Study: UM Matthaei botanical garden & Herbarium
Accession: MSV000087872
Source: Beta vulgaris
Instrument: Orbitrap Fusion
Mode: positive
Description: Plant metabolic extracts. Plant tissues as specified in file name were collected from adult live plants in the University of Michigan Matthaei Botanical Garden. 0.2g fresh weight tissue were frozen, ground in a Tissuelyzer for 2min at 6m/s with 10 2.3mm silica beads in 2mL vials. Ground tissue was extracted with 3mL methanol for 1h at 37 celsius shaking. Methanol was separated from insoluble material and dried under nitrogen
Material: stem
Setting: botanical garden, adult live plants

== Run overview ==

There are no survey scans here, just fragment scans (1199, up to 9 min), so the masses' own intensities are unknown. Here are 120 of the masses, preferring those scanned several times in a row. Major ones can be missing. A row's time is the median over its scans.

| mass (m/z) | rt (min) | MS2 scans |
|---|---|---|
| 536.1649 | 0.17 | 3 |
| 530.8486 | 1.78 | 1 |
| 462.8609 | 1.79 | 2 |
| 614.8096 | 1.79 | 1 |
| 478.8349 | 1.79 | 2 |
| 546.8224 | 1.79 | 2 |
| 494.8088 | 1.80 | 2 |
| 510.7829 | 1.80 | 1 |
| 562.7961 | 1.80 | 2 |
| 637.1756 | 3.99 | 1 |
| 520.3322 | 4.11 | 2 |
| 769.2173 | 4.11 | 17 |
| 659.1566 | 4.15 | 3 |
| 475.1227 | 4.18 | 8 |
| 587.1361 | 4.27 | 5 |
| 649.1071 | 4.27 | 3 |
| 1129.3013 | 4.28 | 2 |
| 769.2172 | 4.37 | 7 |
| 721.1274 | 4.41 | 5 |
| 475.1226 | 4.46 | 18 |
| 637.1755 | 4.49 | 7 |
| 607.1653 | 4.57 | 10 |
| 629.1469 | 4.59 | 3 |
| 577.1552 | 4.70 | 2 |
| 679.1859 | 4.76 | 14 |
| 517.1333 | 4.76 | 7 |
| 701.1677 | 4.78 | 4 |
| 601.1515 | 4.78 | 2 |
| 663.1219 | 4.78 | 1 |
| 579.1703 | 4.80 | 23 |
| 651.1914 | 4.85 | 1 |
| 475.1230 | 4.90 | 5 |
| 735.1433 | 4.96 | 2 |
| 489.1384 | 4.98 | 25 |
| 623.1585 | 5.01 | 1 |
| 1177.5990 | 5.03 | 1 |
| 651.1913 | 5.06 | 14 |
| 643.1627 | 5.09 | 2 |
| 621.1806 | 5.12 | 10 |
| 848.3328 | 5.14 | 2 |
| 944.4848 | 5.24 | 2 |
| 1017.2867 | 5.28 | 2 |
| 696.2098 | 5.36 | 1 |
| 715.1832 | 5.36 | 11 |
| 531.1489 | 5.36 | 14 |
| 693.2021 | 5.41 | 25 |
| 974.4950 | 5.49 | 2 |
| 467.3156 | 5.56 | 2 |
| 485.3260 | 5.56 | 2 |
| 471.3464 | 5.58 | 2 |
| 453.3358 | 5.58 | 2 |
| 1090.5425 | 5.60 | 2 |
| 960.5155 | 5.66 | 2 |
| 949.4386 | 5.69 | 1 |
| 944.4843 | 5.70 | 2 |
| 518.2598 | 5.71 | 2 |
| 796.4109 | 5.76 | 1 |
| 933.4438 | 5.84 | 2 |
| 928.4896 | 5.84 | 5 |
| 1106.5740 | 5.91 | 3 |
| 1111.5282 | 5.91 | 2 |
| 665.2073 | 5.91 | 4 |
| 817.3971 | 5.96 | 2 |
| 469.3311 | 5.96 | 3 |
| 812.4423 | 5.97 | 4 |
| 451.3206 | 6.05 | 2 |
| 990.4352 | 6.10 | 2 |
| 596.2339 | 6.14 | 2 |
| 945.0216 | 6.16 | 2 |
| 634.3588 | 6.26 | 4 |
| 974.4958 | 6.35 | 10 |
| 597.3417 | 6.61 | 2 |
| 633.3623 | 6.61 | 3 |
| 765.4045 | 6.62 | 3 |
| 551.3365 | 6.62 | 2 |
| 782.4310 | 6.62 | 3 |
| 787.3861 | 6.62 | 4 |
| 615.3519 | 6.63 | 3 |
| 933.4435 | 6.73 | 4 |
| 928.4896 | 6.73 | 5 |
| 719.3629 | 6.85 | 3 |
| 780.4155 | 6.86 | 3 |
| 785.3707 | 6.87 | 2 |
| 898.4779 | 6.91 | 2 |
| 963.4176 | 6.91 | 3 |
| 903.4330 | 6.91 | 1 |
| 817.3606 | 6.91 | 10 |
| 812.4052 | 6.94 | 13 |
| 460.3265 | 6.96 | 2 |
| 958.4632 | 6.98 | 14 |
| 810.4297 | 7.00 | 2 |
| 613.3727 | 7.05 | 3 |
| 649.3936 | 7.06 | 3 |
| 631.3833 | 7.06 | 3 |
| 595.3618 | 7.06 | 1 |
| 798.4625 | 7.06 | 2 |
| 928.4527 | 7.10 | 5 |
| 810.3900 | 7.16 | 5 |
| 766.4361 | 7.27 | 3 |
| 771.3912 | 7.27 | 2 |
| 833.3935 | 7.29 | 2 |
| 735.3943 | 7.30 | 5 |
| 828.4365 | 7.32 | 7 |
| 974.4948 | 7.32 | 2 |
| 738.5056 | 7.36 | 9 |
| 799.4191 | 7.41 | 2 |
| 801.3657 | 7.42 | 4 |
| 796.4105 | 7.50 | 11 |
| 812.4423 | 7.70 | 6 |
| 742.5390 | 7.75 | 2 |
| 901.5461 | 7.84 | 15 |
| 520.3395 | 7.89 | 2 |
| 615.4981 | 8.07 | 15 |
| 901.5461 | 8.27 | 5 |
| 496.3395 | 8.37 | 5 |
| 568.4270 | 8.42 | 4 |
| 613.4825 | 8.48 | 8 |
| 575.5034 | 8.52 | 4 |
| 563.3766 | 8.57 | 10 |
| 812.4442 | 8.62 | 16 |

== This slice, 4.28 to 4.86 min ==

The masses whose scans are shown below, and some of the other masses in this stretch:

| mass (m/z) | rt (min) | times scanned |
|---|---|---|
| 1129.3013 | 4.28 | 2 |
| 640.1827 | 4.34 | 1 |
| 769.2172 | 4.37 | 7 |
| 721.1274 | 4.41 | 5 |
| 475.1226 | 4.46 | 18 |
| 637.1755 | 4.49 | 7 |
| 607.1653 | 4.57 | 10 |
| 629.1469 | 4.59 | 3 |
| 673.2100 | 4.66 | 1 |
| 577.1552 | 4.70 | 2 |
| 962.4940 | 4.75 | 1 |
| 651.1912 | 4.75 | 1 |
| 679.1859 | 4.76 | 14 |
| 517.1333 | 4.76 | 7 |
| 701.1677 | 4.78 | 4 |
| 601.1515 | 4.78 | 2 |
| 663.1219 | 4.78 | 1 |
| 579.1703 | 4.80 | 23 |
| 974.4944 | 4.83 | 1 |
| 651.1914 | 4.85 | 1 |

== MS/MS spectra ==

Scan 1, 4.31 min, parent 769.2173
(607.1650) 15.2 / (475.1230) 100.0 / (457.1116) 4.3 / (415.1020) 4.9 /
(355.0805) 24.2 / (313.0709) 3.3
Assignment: Ion C34H41O20+, likely [M+H]+ of C34H40O20; structure open. Class: Flavonoids.
Annotated peaks:
  355.0805 C19H15O7+
  415.1020 C21H19O9+
  457.1116 C23H21O10+
  475.1230 C23H23O11+
  607.1650 C28H31O15+ (C6H10O5 lost)

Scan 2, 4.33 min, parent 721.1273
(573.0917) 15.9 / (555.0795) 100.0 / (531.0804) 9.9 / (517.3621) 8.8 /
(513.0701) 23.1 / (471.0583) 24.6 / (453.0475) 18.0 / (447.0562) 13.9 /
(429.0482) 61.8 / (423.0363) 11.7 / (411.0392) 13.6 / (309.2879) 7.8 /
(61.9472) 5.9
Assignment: No confident match or formula.

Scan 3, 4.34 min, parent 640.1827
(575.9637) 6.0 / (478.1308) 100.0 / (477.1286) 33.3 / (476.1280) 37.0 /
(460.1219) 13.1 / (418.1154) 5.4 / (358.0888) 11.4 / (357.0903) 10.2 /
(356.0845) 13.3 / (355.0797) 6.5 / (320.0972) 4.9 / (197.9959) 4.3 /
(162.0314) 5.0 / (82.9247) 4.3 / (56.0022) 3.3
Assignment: Losses from the precursor: C6H10O5 to 478.1308, C6H12O6 to 460.1219. Candidate ion formulas, none certain: C35H30NO11+ 0.18.

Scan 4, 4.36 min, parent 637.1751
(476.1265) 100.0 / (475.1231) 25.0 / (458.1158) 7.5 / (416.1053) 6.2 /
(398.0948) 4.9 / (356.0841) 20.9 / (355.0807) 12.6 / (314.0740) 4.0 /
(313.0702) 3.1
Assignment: Ion C29H33O16+, likely [M+H]+ of C29H32O16; structure open. Some main peaks are unassigned, so the spectrum may be mixed.

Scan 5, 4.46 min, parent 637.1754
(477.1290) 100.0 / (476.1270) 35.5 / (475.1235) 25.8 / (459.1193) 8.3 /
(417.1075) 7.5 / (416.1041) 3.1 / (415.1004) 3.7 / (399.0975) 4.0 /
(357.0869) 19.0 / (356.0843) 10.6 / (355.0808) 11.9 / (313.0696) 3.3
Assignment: Ion C29H33O16+, likely [M+H]+ of C29H32O16; structure open. Some main peaks are unassigned, so the spectrum may be mixed.

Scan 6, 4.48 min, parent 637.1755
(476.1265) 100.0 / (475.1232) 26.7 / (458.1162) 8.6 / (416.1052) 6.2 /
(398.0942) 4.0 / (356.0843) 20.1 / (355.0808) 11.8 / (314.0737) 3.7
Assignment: Ion C29H33O16+, likely [M+H]+ of C29H32O16; structure open. Some main peaks are unassigned, so the spectrum may be mixed.

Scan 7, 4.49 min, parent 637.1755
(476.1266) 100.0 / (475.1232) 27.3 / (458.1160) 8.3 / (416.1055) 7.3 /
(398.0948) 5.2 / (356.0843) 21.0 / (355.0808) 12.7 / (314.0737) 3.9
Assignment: Ion C29H33O16+, likely [M+H]+ of C29H32O16; structure open.

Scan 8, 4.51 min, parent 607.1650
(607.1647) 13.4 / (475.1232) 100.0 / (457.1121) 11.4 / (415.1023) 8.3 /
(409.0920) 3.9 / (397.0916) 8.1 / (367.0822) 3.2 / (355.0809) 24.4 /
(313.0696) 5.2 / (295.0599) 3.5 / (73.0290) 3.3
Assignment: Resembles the [M+H]+ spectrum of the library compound (O=c1c(-c2ccc(O)cc2)coc2c(C3OC(CO)C(O)C(OC4OCC(O)C(O)C4O)C3O)c(O)cc(O)c12, m/z 565.1552); the precursor differs by +C2H2O. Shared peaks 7, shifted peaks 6. Formula C28H30O15, [M+H]+. The scaffold is a hypothesis.
Annotated peaks:
  73.0290 C3H5O2+
  295.0599 C17H11O5+
  313.0696 C17H13O6+
  355.0809 C19H15O7+
  367.0822 C20H15O7+
  397.0916 C21H17O8+
  409.0920 C22H17O8+ (C6H14O7 lost)
  415.1023 C21H19O9+ (C7H12O6 lost)
  457.1121 C23H21O10+ (C5H10O5 lost)
  475.1232 C23H23O11+ (C5H8O4 lost)
  607.1647 precursor

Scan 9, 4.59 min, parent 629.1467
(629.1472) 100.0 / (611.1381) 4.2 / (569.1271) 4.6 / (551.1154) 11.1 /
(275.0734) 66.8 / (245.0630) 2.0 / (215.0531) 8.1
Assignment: Elutes with scan 8, and the two masses fit one molecule, C28H30O15, as [M+H]+ there and [M+Na]+ here. So this ion is probably C28H30NaO15+.
Annotated peaks:
  215.0531 C7H12NaO6+
  275.0734 C9H16NaO8+
  551.1154 C26H24NaO12+ (C2H6O3 lost)
  569.1271 C26H26NaO13+ (C2H4O2 lost)
  611.1381 C28H28NaO14+ (H2O lost)
  629.1472 precursor

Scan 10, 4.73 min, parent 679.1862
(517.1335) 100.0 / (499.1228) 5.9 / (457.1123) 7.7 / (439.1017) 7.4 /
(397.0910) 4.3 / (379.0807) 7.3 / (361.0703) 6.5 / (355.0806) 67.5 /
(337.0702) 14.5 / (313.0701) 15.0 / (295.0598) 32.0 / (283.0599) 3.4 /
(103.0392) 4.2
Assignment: Ion C31H35O17+, likely [M+H]+ of C31H34O17; structure open. Class: Flavonoids.
Annotated peaks:
  103.0392 C4H7O3+
  295.0598 C17H11O5+
  313.0701 C17H13O6+
  337.0702 C19H13O6+
  355.0806 C19H15O7+
  361.0703 C21H13O6+
  379.0807 C21H15O7+
  397.0910 C21H17O8+
  439.1017 C23H19O9+
  457.1123 C23H21O10+
  499.1228 C25H23O11+ (C6H12O6 lost)
  517.1335 C25H25O12+ (C6H10O5 lost)

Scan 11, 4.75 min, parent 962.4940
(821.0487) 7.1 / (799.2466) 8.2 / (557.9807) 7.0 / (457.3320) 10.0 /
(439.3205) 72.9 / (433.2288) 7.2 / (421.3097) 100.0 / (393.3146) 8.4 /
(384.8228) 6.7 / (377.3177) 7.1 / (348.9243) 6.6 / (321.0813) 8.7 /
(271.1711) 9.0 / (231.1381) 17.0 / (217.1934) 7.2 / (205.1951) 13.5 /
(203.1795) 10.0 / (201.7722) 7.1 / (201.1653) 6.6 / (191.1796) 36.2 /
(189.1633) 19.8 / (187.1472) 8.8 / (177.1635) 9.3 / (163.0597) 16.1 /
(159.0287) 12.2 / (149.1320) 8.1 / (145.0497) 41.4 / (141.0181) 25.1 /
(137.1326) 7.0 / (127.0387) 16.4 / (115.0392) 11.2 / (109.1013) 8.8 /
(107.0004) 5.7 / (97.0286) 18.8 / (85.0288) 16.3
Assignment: Ion C46H76NO20+, likely [M+NH4]+ of C46H72O20; structure open.
Annotated peaks:
  85.0288 C4H5O2+
  97.0286 C5H5O2+
  109.1013 C8H13+
  115.0392 C5H7O3+
  127.0387 C6H7O3+
  137.1326 C10H17+
  141.0181 C6H5O4+
  145.0497 C6H9O4+
  149.1320 C11H17+
  159.0287 C6H7O5+
  163.0597 C6H11O5+
  177.1635 C13H21+
  189.1633 C14H21+
  191.1796 C14H23+
  203.1795 C15H23+
  205.1951 C15H25+
  231.1381 C15H19O2+
  321.0813 C12H17O10+
  393.3146 C28H41O+
  421.3097 C29H41O2+
  433.2288 C17H37O12+
  439.3205 C29H43O3+
  457.3320 C29H45O4+

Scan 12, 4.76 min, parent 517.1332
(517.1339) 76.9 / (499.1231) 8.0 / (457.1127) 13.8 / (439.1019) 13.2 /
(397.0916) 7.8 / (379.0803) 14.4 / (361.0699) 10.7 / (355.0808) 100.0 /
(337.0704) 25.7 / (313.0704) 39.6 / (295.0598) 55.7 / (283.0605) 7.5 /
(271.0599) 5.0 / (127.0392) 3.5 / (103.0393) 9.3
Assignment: [M+H]+ of C25H24O12; a weak lead is CC(=O)OCC1OC(c2c(O)cc3oc(-c4ccc(O)cc4)cc(=O)c3c2O)C(OC(C)=O)C(O)C1O or something close to it.
Annotated peaks:
  103.0393 C4H7O3+
  271.0599 C15H11O5+
  283.0605 C16H11O5+
  295.0598 C17H11O5+
  313.0704 C17H13O6+
  337.0704 C19H13O6+ (C6H12O6 lost)
  355.0808 C19H15O7+ (C6H10O5 lost)
  379.0803 C21H15O7+ (C4H10O5 lost)
  397.0916 C21H17O8+ (C4H8O4 lost)
  439.1019 C23H19O9+ (C2H6O3 lost)
  457.1127 C23H21O10+ (C2H4O2 lost)
  499.1231 C25H23O11+ (H2O lost)
  517.1339 precursor

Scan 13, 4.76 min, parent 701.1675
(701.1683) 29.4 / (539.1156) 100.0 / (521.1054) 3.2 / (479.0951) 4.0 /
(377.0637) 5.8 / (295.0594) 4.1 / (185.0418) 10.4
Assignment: Comes out with scan 10, and the two masses fit one molecule, C31H34O17, as [M+H]+ there and [M+Na]+ here. The ion is then C31H34NaO17+.
Annotated peaks:
  185.0418 C6H10NaO5+
  377.0637 C19H14NaO7+
  539.1156 C25H24NaO12+ (C6H10O5 lost)
  701.1683 precursor

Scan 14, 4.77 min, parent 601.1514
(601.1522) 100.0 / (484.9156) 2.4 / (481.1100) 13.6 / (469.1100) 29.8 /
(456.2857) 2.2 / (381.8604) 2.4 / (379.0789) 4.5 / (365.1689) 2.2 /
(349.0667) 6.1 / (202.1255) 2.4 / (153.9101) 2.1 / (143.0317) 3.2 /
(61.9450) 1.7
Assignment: Ion C27H30NaO14+, likely [M+Na]+ of C27H30O14; structure open.
Annotated peaks:
  143.0317 C4H8NaO4+
  379.0789 C19H16NaO7+
  469.1100 C22H22NaO10+ (C5H8O4 lost)
  481.1100 C23H22NaO10+ (C4H8O4 lost)
  601.1522 precursor

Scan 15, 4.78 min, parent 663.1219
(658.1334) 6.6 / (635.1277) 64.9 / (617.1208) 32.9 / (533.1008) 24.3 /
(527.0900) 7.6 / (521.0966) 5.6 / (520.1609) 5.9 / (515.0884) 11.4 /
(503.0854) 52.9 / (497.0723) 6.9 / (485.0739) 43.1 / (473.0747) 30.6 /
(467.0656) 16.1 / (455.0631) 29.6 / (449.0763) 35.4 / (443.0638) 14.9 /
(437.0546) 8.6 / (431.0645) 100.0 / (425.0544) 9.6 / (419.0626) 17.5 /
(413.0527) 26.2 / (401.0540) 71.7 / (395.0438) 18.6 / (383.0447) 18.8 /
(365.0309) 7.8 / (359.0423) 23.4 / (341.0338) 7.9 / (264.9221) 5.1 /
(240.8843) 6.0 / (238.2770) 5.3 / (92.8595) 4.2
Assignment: Losses from the precursor: CO to 635.1277. Candidate ion formulas, none certain: C20H32NaO23+ 0.11.

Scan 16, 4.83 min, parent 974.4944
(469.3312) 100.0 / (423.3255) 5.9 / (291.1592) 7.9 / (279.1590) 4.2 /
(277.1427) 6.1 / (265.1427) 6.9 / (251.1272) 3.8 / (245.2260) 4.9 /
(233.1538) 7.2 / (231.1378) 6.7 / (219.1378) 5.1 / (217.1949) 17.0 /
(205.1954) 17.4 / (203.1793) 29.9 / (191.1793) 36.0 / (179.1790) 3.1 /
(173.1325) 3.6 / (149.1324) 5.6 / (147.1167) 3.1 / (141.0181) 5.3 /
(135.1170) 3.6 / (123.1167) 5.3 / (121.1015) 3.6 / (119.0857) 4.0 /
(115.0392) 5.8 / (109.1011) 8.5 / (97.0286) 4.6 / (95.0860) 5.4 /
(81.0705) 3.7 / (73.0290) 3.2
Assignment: Ion C47H76NO20+, likely [M+NH4]+ of C47H72O20; structure open.
Annotated peaks:
  95.0860 C7H11+
  97.0286 C5H5O2+
  109.1011 C8H13+
  115.0392 C5H7O3+
  123.1167 C9H15+
  141.0181 C6H5O4+
  149.1324 C11H17+
  191.1793 C14H23+
  203.1793 C15H23+
  205.1954 C15H25+
  217.1949 C16H25+
  219.1378 C14H19O2+
  231.1378 C15H19O2+
  233.1538 C15H21O2+
  245.2260 C18H29+
  265.1427 C15H21O4+
  277.1427 C16H21O4+
  279.1590 C16H23O4+
  291.1592 C17H23O4+
  423.3255 C29H43O2+
  469.3312 C30H45O4+

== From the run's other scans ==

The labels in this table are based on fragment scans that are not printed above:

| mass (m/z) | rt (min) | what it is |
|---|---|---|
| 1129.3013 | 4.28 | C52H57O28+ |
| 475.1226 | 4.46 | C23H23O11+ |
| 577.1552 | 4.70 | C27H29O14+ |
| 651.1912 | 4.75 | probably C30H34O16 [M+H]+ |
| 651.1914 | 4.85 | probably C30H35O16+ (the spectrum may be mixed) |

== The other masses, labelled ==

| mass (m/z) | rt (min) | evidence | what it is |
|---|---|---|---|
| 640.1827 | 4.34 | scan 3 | unknown |
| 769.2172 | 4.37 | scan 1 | probably C34H40O20 [M+H]+ |
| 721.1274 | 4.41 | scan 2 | unknown |
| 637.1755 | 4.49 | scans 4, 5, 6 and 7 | probably C29H32O16 [M+H]+ (the spectrum may be mixed) |
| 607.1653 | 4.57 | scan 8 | probably C28H30O15 [M+H]+ |
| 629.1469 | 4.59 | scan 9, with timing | probably [M+Na]+ of the molecule that gives 607.1653 (C28H30O15) |
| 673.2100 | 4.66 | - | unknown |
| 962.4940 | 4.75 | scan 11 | probably C46H72O20 [M+NH4]+ |
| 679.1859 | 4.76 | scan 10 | probably C31H34O17 [M+H]+ |
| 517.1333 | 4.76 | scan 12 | tentatively CC(=O)OCC1OC(c2c(O)cc3oc(-c4ccc(O)cc4)cc(=O)c3c2O)C(OC(C)=O)C(O)C1O or an isomer, C25H24O12 [M+H]+ |
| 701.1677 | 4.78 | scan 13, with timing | probably [M+Na]+ of the molecule that gives 679.1859 (C31H34O17) |
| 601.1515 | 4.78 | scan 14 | probably C27H30O14 [M+Na]+ |
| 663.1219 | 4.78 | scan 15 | unknown |
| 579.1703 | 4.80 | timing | probably [M+H]+ of the molecule that gives 601.1515 (C27H30O14) |
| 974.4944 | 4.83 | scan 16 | probably C47H72O20 [M+NH4]+ |

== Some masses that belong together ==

- At 4.57 min, 2 masses probably come from one molecule, C28H30O15: 607.1653 [M+H]+ and 629.1469 [M+Na]+.
- At 4.76 min, 2 masses probably come from one molecule, C31H34O17: 679.1859 [M+H]+ and 701.1677 [M+Na]+.
- At 4.78 min, 2 masses probably come from one molecule, C27H30O14: 601.1515 [M+Na]+ and 579.1703 [M+H]+.